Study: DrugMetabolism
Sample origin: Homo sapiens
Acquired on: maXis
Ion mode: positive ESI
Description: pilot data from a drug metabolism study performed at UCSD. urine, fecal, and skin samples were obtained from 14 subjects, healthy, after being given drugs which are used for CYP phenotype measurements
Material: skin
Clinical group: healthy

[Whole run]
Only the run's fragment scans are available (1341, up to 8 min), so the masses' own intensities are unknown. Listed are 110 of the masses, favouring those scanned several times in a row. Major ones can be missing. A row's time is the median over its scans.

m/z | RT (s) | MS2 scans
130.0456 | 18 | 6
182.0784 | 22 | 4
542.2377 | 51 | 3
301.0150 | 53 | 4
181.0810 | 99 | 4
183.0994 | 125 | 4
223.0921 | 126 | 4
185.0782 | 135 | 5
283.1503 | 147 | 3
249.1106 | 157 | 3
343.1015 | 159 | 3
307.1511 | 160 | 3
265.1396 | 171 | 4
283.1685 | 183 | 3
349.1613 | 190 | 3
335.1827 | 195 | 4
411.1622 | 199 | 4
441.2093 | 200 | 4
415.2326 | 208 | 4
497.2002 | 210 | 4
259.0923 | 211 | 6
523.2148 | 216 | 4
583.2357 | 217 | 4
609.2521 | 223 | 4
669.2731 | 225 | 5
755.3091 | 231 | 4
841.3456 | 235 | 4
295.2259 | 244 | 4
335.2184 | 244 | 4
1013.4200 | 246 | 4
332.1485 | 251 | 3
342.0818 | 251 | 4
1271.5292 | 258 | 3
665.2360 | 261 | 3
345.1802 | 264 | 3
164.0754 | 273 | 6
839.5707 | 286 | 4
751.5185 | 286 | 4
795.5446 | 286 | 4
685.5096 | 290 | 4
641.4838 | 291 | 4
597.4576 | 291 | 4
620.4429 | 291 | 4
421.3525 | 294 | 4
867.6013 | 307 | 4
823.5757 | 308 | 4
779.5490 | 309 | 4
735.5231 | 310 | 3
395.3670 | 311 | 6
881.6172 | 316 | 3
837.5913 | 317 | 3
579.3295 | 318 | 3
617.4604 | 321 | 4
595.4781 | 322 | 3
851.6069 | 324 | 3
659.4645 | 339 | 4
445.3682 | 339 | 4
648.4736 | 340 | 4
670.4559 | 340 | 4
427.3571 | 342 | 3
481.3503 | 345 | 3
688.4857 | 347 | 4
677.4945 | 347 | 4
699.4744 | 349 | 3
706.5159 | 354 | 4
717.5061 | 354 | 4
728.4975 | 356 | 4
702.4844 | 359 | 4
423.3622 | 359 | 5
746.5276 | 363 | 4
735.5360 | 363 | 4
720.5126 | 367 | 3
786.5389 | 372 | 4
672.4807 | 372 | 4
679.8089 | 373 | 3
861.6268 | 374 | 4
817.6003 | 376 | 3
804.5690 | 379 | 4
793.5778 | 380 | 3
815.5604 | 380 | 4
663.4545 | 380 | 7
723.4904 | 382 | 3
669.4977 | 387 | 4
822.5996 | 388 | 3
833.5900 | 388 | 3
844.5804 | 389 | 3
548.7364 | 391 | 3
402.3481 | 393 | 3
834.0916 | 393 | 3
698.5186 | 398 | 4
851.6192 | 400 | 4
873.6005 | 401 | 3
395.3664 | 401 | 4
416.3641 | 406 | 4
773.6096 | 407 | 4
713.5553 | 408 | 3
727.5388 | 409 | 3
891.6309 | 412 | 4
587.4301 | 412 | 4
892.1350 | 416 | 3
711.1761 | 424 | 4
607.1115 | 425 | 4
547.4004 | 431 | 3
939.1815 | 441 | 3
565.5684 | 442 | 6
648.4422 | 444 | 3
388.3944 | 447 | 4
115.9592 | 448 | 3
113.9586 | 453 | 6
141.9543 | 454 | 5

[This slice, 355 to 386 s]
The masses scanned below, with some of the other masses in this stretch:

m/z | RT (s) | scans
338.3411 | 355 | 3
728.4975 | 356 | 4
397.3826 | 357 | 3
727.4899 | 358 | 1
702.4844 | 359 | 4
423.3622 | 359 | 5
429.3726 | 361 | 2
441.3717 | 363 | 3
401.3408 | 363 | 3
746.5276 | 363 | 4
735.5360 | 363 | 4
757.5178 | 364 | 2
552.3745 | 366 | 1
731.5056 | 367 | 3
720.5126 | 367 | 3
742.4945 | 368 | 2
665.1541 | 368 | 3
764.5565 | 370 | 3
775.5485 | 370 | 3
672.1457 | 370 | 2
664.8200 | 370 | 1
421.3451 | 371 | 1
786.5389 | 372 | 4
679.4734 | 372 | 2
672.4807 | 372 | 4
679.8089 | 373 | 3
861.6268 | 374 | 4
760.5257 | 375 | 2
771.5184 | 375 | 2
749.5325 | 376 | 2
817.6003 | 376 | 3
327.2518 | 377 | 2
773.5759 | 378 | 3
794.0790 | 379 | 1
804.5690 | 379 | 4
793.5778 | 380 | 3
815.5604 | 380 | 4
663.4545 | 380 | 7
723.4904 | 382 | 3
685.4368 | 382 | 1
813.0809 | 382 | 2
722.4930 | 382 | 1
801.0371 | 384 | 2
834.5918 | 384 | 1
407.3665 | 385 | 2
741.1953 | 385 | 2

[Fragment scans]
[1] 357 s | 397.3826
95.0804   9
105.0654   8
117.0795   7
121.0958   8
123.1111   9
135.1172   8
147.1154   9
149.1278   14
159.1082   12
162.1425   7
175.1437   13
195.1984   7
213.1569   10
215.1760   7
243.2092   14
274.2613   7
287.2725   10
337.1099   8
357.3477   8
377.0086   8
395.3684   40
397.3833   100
Tentative composition C29H49+.

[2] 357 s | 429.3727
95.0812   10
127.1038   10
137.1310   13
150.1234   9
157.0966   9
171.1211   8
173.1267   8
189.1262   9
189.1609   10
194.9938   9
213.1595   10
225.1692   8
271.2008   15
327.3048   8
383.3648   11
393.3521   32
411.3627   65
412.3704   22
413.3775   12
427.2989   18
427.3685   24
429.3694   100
The ion is C29H49O2+.

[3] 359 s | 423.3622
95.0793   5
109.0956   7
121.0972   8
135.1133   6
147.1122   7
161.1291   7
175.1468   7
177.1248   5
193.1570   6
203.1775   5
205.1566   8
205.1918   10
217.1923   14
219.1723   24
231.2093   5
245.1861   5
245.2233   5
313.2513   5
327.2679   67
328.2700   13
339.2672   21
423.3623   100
Ion C30H47O+, likely [M+H]+ of C30H46O; structure open. Estimated probability 0.85.
Peaks: 175.1468: C13H19+ | 177.1248: C12H17O+ | 193.1570: C13H21O+ | 203.1775: C15H23+ | 205.1566: C14H21O+ | 217.1923: C16H25+ | 219.1723: C15H23O+ | 231.2093: C17H27+ (loss of C13H20O) | 245.2233: C18H29+ (loss of C12H18O) | 313.2513: C22H33O+ (loss of C8H14) | 327.2679: C23H35O+ (loss of C7H12) | 339.2672: C24H35O+ (loss of C6H12) | 423.3623: C30H47O+ precursor

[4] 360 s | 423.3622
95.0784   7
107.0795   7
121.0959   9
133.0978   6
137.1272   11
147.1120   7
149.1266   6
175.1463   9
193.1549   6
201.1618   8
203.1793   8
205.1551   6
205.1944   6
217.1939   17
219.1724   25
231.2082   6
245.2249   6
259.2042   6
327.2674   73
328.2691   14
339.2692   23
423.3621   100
Ion C30H47O+, likely [M+H]+ of C30H46O; structure open. Estimated probability 0.84.
Peaks: 175.1463: C13H19+ | 201.1618: C15H21+ | 203.1793: C15H23+ | 205.1944: C15H25+ | 217.1939: C16H25+ | 219.1724: C15H23O+ | 231.2082: C17H27+ (loss of C13H20O) | 245.2249: C18H29+ (loss of C12H18O) | 259.2042: C18H27O+ (loss of C12H20) | 327.2674: C23H35O+ (loss of C7H12) | 339.2692: C24H35O+ (loss of C6H12) | 423.3621: C30H47O+ precursor

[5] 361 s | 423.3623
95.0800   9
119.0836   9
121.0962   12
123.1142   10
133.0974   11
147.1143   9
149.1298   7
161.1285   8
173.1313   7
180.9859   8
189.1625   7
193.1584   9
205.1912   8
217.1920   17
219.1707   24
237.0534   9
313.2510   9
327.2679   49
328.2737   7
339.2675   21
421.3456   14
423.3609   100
Ion C30H47O+, likely [M+H]+ of C30H46O; structure open.

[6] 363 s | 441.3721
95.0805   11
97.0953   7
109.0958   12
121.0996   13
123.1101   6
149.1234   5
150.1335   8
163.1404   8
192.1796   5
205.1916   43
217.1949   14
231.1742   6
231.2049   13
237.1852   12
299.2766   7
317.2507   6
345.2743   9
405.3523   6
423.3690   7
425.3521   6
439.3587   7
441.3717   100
Tentative composition C30H49O2+.

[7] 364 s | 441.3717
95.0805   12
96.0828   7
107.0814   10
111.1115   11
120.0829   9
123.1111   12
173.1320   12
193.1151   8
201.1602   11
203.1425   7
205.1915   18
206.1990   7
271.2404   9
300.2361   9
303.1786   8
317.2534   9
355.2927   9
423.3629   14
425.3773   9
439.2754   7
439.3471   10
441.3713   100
Tentative composition C30H49O2+.

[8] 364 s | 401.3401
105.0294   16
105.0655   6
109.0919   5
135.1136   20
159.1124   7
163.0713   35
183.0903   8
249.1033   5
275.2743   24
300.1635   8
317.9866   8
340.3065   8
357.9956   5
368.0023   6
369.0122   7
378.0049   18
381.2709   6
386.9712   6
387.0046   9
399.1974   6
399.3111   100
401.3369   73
The ion is C27H45O2+. This scan alone may not settle the call. Much of the strong signal is not assigned to this ion.

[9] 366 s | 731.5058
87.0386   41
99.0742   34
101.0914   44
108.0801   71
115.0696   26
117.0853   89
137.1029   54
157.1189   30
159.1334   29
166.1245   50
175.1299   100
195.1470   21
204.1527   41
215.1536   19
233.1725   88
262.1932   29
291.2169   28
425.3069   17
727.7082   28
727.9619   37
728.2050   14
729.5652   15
Tentative composition C41H73NaO7P+. Another ion of the same compound would help confirm this. Much of the strong signal is not assigned to this ion.

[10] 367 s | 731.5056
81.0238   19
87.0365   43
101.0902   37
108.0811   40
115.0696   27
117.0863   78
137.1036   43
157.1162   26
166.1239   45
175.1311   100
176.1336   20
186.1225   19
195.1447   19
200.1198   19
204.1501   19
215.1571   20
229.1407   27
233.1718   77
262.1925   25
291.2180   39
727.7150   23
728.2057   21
Tentative composition C41H73NaO7P+. Another ion of the same compound would help confirm this. Estimated probability 0.66.
Peaks: 175.1311: C9H19O3+ | 233.1718: C12H25O4+

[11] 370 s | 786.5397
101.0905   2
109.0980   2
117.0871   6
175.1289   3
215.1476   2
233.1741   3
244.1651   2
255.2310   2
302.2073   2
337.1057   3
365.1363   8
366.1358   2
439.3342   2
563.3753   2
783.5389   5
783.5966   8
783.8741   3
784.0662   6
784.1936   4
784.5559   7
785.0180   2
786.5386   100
Tentative composition C46H77NO7P+. Another ion of the same compound would help confirm this.

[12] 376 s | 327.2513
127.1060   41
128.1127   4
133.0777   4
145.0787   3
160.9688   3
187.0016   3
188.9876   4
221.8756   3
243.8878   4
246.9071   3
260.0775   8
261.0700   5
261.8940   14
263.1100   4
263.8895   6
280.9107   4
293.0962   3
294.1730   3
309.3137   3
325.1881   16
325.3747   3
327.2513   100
Tentative composition C19H35O4+. This scan alone may not settle the call.

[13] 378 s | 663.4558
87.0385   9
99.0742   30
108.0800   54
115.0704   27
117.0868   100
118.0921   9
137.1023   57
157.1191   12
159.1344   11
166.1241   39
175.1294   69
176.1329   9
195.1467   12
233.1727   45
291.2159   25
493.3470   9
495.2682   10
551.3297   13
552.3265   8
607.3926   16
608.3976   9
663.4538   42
The ion is C42H64O4P+. This scan alone may not settle the call. Much of the strong signal is not assigned to this ion.

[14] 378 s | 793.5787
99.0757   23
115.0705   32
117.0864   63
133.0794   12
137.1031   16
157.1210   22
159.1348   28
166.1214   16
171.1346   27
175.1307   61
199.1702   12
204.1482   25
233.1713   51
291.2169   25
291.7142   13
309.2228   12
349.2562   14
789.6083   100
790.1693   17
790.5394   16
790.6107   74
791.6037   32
Tentative composition C44H83NaO8P+. Another ion of the same compound would help confirm this. Much of the strong signal is not assigned to this ion.

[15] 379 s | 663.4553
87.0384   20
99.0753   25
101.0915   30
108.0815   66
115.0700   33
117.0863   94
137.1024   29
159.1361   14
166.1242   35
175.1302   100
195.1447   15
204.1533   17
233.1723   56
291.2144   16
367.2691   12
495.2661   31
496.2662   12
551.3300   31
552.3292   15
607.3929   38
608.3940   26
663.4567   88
The ion is C42H64O4P+. This scan alone may not settle the call. Much of the strong signal is not assigned to this ion.

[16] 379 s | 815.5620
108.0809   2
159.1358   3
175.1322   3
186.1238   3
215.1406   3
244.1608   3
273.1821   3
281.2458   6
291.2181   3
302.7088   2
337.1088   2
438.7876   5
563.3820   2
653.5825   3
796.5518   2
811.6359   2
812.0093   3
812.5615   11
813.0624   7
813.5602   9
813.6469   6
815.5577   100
Tentative composition C46H81NaO8P+. Another ion of the same compound would help confirm this.

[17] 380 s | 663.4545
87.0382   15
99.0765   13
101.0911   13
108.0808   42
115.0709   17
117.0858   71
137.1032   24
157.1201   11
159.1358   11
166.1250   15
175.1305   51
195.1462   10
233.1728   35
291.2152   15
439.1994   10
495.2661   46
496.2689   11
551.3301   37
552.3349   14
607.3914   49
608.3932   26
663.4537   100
The ion is C42H64O4P+. This scan alone may not settle the call.

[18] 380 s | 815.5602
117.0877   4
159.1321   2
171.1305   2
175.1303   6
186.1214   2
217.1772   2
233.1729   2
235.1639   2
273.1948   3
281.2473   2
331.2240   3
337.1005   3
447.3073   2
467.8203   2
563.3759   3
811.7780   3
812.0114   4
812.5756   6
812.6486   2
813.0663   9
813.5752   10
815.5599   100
Tentative composition C46H81NaO8P+. Another ion of the same compound would help confirm this.

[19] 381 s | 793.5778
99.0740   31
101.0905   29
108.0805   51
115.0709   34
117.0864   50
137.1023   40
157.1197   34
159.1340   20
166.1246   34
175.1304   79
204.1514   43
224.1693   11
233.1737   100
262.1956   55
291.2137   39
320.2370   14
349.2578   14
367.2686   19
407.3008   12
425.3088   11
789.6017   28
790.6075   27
Tentative composition C44H83NaO8P+. Another ion of the same compound would help confirm this. Much of the strong signal is not assigned to this ion.

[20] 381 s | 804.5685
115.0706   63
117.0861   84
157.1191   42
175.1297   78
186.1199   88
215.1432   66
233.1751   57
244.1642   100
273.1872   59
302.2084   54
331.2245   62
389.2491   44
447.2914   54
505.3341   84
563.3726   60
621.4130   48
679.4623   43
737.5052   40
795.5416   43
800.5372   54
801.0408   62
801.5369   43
Tentative composition C45H79N3O7P+. Another ion of the same compound would help confirm this. Estimated probability 0.56.
Peaks: 215.1432: C15H19O+ | 244.1642: C11H22N3O3+ | 505.3341: C25H50N2O6P+ | 679.4623: C39H68O7P+ (loss of C6H11N3)

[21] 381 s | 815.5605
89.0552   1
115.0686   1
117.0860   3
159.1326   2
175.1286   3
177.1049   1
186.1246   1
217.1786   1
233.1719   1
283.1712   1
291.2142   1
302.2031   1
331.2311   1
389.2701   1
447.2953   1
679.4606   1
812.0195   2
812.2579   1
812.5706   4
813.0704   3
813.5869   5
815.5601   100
Tentative composition C46H81NaO8P+. Another ion of the same compound would help confirm this.

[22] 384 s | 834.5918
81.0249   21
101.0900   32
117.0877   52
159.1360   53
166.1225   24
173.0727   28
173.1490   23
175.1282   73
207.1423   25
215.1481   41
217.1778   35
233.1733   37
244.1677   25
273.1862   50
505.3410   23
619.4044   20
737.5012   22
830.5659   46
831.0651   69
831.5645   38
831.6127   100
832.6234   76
Tentative composition C48H85NO8P+. This scan alone may not settle the call.

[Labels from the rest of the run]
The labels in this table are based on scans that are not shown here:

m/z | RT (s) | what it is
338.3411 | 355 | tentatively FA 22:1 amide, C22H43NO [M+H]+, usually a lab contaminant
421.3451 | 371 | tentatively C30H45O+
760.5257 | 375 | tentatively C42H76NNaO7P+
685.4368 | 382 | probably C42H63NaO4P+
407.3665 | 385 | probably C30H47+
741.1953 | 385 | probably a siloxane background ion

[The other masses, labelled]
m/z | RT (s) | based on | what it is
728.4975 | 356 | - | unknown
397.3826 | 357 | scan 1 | tentatively C29H49+
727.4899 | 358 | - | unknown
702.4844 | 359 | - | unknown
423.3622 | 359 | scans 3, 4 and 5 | probably C30H46O [M+H]+
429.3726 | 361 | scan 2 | probably C29H49O2+
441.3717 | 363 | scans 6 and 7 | tentatively C30H49O2+
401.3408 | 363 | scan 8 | probably C27H45O2+ (the spectrum may be mixed)
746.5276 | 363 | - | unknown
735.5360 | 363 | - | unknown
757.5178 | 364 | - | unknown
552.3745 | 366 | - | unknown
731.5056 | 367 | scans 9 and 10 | tentatively C41H73NaO7P+ (the spectrum may be mixed)
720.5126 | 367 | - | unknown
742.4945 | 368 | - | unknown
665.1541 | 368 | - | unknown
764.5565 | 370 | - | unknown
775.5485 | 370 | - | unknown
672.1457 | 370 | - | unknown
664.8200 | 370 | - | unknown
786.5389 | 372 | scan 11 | tentatively C46H77NO7P+
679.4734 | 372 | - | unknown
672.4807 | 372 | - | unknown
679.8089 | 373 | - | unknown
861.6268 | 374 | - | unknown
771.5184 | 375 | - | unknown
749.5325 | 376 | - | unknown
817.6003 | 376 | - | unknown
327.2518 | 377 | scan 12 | tentatively C19H35O4+
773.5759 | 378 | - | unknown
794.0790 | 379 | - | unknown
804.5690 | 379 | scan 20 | tentatively C45H79N3O7P+
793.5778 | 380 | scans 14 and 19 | tentatively C44H83NaO8P+ (the spectrum may be mixed)
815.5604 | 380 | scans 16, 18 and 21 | tentatively C46H81NaO8P+
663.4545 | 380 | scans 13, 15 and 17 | probably C42H64O4P+ (the spectrum may be mixed)
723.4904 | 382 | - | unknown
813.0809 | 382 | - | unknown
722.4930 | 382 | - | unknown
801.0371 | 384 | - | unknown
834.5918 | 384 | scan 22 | tentatively C48H85NO8P+